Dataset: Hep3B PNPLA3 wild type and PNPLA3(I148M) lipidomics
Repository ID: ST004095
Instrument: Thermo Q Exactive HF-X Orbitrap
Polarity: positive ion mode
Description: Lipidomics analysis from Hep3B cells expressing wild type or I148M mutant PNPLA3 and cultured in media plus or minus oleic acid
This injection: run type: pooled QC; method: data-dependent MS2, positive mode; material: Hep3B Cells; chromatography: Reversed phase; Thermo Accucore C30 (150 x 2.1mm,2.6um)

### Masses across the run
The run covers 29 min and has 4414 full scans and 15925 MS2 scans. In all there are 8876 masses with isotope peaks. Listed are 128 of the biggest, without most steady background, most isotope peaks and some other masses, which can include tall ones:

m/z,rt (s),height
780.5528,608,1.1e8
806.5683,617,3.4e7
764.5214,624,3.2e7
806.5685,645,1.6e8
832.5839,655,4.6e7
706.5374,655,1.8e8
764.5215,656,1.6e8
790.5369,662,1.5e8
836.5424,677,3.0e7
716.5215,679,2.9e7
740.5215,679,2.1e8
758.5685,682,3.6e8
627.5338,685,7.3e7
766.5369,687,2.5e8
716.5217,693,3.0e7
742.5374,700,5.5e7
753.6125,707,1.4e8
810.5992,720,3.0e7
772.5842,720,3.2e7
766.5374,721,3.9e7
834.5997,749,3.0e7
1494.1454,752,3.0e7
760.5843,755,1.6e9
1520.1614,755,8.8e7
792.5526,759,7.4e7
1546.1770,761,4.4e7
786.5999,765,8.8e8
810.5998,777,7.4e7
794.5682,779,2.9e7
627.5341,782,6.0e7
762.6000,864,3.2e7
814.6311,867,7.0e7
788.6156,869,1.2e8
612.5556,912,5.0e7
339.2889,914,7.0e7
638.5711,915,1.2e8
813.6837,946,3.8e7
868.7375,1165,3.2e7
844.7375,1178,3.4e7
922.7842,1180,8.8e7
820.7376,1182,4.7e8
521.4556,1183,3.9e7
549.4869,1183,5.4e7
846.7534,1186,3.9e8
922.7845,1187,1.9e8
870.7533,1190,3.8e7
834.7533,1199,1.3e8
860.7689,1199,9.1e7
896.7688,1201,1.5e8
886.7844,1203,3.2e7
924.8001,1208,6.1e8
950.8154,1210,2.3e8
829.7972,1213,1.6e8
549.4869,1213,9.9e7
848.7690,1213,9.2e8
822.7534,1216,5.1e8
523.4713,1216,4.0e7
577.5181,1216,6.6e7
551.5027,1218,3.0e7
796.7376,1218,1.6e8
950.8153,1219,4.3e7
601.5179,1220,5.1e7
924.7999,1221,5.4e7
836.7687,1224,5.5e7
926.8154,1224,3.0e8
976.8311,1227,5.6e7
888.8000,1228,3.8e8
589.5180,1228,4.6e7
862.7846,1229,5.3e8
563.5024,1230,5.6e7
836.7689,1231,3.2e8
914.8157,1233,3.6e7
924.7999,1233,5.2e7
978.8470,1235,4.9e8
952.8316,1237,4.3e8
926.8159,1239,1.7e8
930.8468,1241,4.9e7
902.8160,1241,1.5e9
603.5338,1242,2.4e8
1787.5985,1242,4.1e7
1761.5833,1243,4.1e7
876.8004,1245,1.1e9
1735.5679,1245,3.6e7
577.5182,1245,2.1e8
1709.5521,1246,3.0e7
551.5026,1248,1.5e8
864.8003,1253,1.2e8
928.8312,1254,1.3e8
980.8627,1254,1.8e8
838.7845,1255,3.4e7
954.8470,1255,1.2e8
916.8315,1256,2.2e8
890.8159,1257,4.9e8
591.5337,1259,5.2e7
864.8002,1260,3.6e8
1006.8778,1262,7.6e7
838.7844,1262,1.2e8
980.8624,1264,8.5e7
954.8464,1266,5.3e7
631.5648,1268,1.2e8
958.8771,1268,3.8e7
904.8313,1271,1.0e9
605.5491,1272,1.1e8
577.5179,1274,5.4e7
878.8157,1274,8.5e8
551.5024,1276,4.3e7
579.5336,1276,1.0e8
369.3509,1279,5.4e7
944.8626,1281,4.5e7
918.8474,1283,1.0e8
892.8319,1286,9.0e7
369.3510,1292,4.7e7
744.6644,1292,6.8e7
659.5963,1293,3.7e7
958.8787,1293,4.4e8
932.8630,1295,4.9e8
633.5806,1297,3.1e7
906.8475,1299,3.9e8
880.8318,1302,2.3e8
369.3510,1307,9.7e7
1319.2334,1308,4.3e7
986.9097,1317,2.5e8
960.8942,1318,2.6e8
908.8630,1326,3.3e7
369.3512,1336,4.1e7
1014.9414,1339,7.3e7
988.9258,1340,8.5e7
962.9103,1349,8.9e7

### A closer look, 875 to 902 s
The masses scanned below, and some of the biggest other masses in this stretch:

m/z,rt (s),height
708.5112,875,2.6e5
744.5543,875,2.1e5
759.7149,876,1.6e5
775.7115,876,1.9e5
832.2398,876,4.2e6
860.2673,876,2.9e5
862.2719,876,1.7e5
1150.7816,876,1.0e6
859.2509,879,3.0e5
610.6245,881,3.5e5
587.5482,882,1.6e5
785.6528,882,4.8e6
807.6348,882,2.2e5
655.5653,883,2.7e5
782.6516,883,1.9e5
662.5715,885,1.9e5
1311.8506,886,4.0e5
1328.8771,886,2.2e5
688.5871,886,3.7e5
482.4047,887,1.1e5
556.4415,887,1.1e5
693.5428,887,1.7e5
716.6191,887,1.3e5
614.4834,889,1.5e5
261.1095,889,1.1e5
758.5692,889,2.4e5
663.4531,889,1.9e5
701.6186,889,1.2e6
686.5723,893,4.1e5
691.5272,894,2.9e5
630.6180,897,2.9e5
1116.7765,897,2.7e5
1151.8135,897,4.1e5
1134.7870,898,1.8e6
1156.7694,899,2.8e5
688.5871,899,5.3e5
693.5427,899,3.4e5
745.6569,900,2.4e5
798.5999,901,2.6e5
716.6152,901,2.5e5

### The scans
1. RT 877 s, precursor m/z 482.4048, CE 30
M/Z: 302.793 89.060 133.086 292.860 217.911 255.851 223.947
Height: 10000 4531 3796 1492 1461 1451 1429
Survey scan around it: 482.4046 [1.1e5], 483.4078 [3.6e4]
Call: No confident formula. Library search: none.

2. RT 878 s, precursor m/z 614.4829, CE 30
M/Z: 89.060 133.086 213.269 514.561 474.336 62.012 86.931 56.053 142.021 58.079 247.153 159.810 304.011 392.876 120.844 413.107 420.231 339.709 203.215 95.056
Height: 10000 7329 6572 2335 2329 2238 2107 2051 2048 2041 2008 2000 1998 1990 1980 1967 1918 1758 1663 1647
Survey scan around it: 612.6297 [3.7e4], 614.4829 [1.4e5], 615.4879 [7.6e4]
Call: Tentative composition C31H68NO10+. Much of the strong signal is not assigned to this ion.

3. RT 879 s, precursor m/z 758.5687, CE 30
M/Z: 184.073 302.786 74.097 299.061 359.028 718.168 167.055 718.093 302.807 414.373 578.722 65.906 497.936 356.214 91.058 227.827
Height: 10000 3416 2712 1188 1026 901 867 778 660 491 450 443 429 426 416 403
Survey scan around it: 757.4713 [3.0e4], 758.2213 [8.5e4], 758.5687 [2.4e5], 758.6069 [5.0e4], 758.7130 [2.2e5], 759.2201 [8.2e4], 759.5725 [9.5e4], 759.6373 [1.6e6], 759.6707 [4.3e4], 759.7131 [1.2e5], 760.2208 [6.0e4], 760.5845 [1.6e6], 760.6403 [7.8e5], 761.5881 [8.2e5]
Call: Likely formula C42H80NO8P ([M+H]+, ion C42H81NO8P+). Estimated probability 1.00. Class: Glycerophospholipids.
Peak assignments: 414.373: C28H48NO+; 184.073: C5H15NO4P+; 74.097: C4H12N+

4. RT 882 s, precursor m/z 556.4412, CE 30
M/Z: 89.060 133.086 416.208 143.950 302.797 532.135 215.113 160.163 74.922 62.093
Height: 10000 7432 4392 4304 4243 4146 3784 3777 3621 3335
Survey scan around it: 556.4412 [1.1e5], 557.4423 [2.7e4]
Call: Likely formula C28H58O9 ([M+NH4]+, ion C28H62NO9+). Much of the strong signal is not assigned to this ion.

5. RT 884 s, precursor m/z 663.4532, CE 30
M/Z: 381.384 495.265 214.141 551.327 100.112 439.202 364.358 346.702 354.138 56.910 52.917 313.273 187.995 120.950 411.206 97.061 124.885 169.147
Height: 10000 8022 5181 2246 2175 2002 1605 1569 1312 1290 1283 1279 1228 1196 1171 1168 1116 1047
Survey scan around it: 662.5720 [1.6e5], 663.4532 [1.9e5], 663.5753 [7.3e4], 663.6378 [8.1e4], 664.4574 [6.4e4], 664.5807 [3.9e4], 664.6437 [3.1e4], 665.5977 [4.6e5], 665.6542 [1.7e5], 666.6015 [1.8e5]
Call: Tentative composition C42H64O4P+. This scan alone may not settle the call.

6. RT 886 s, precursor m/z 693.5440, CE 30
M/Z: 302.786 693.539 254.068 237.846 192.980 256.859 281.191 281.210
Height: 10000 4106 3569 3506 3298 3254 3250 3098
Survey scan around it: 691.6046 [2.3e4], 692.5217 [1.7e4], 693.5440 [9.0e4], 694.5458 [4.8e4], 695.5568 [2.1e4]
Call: Likely inorganic or metal-containing ion. Estimated probability 0.65.

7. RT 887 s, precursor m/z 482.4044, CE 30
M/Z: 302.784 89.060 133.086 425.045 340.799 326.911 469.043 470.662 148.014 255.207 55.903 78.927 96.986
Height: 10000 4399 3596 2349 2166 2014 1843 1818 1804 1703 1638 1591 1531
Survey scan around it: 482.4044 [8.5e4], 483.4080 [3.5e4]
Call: No confident formula. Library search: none.

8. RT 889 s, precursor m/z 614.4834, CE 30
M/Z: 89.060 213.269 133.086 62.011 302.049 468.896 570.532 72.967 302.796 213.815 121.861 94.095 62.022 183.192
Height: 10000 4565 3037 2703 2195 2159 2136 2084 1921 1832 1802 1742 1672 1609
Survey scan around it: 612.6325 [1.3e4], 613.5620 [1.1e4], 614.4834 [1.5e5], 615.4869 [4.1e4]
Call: No confident formula. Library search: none.

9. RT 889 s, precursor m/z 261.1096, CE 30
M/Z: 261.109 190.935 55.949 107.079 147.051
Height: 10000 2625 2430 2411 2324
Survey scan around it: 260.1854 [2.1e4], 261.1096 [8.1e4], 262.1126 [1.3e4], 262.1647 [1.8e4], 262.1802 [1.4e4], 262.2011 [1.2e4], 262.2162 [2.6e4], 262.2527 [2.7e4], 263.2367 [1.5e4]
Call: Composition C13H18NaO4+; not identified further. Another ion of the same compound would help confirm this.

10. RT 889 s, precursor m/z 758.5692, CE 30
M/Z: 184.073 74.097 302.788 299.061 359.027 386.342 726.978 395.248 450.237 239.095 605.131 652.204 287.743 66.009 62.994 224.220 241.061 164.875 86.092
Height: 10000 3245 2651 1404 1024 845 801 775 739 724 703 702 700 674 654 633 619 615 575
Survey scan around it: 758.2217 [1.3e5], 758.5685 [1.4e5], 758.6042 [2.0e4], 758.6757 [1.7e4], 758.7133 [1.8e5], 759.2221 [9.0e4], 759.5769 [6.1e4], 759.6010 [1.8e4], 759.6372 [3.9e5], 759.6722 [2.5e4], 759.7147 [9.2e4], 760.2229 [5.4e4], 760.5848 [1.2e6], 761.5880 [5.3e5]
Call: Likely formula C42H80NO8P ([M+H]+, ion C42H81NO8P+). Estimated probability 0.79. The spectrum may be mixed.
Peak assignments: 386.342: C26H44NO+; 184.073: C5H15NO4P+; 74.097: C4H12N+

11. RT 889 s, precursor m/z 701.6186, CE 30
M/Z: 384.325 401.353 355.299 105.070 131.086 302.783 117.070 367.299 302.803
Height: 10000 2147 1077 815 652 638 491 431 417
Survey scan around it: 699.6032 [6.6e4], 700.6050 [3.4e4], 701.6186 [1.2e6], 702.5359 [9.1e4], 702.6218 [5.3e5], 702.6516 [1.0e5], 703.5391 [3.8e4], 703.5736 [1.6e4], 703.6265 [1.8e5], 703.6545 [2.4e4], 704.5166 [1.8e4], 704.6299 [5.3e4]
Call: Tentative composition C44H81N2O4+. Estimated probability 0.67.
Candidates for C44H80N2O4 [M+H]+, with the chance of each: CCCCCCC(O)CCCCCCCCCCC(=O)NCc1cccc(CNC(=O)CCCCCCCCCCC(O)CCCCCC)c1: 49%; something else: 51%
Peak assignments: 401.353: C26H45N2O+; 131.086: C10H11+; 117.070: C9H9+; 105.070: C8H9+

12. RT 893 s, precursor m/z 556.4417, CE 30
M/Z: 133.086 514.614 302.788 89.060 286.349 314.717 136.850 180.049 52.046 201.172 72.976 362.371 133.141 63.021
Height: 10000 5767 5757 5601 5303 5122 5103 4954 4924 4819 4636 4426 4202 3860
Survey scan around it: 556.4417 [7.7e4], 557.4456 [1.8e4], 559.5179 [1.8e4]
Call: Tentative composition C28H62NO9+. This scan alone may not settle the call. Much of the strong signal is not assigned to this ion.

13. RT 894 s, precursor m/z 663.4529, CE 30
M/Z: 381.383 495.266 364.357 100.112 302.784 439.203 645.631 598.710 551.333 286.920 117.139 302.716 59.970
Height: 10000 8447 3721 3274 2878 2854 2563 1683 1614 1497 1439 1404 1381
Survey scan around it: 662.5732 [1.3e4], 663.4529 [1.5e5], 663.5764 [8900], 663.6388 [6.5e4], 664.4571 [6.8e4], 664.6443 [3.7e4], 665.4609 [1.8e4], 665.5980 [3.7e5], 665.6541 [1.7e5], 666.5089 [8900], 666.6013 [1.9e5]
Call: No confident formula. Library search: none.

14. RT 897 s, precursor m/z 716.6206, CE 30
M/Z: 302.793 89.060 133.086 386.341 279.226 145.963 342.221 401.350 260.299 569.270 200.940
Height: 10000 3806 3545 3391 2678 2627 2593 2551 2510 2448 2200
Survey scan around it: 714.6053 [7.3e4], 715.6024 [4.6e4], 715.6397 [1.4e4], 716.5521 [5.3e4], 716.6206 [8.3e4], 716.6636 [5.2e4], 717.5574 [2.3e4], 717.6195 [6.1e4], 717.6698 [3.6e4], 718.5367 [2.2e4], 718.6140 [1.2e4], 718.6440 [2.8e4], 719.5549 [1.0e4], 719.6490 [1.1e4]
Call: No confident formula. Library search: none. The spectrum may be mixed.

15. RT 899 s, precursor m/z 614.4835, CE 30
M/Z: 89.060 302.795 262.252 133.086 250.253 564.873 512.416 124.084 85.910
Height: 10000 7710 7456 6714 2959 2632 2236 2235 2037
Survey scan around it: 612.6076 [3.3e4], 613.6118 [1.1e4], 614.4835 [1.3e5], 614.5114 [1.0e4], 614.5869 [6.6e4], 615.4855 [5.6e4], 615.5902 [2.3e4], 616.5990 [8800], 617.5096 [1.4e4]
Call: Tentative composition C31H68NO10+.

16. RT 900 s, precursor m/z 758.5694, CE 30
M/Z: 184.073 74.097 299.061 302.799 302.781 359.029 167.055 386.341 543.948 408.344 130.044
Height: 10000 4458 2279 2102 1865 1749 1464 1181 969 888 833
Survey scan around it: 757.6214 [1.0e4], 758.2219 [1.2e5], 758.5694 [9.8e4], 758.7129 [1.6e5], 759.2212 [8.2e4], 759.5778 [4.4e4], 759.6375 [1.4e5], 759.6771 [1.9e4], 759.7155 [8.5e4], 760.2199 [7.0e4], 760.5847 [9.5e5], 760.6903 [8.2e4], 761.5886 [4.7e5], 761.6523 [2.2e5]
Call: Likely the lipid PC 34:2 (C42H80NO8P, [M+H]+). Estimated probability 0.71. The spectrum may be mixed.
Peak assignments: 184.073: C5H15NO4P+; 74.097: C4H12N+

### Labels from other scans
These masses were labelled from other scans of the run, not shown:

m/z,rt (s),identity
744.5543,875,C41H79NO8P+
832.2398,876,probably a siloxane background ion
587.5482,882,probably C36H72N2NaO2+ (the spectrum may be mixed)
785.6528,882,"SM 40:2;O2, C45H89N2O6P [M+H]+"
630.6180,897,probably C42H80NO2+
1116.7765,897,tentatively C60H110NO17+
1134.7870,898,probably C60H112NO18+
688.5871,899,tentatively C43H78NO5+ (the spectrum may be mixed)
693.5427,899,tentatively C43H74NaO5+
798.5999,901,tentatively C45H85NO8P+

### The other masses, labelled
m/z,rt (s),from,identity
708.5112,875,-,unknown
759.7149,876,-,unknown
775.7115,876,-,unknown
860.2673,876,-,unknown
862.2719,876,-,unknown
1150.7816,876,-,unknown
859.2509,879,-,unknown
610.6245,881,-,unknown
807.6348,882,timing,probably [M+Na]+ of the molecule that gives 785.6528 (SM 40:2;O2)
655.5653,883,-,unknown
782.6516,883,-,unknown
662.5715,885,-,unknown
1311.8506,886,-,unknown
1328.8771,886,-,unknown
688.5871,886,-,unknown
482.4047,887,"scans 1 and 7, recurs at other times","unknown (perhaps background, or a peak's tail)"
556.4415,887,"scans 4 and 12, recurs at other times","probably C28H58O9 [M+NH4]+ (the spectrum may be mixed) (perhaps background, or a peak's tail)"
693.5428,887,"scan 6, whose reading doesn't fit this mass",unknown
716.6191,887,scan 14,unknown
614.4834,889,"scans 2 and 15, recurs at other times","tentatively C31H68NO10+ (the spectrum may be mixed) (perhaps background, or a peak's tail)"
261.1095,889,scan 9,probably C13H18NaO4+
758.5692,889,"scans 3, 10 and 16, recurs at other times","likely PC 34:2, C42H80NO8P [M+H]+ (the spectrum may be mixed) (perhaps background, or a peak's tail)"
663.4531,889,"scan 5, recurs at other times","tentatively C42H64O4P+ (perhaps background, or a peak's tail)"
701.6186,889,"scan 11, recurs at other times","tentatively C44H81N2O4+ (perhaps background, or a peak's tail)"
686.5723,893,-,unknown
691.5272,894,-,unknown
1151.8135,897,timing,probably [M+NH4]+ of the molecule that gives 1134.7870 (C60H111NO18)
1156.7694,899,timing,probably [M+Na]+ of the molecule that gives 1134.7870 (C60H111NO18)
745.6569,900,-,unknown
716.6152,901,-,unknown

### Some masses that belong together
- At 882 s, 2 masses probably come from one molecule, SM 40:2;O2 (C45H89N2O6P): 785.6528 [M+H]+ and 807.6348 [M+Na]+.
- At 898 s, 3 masses probably come from one molecule, C60H111NO18: 1134.7870 [M+H]+, 1156.7694 [M+Na]+ and 1151.8135 [M+NH4]+.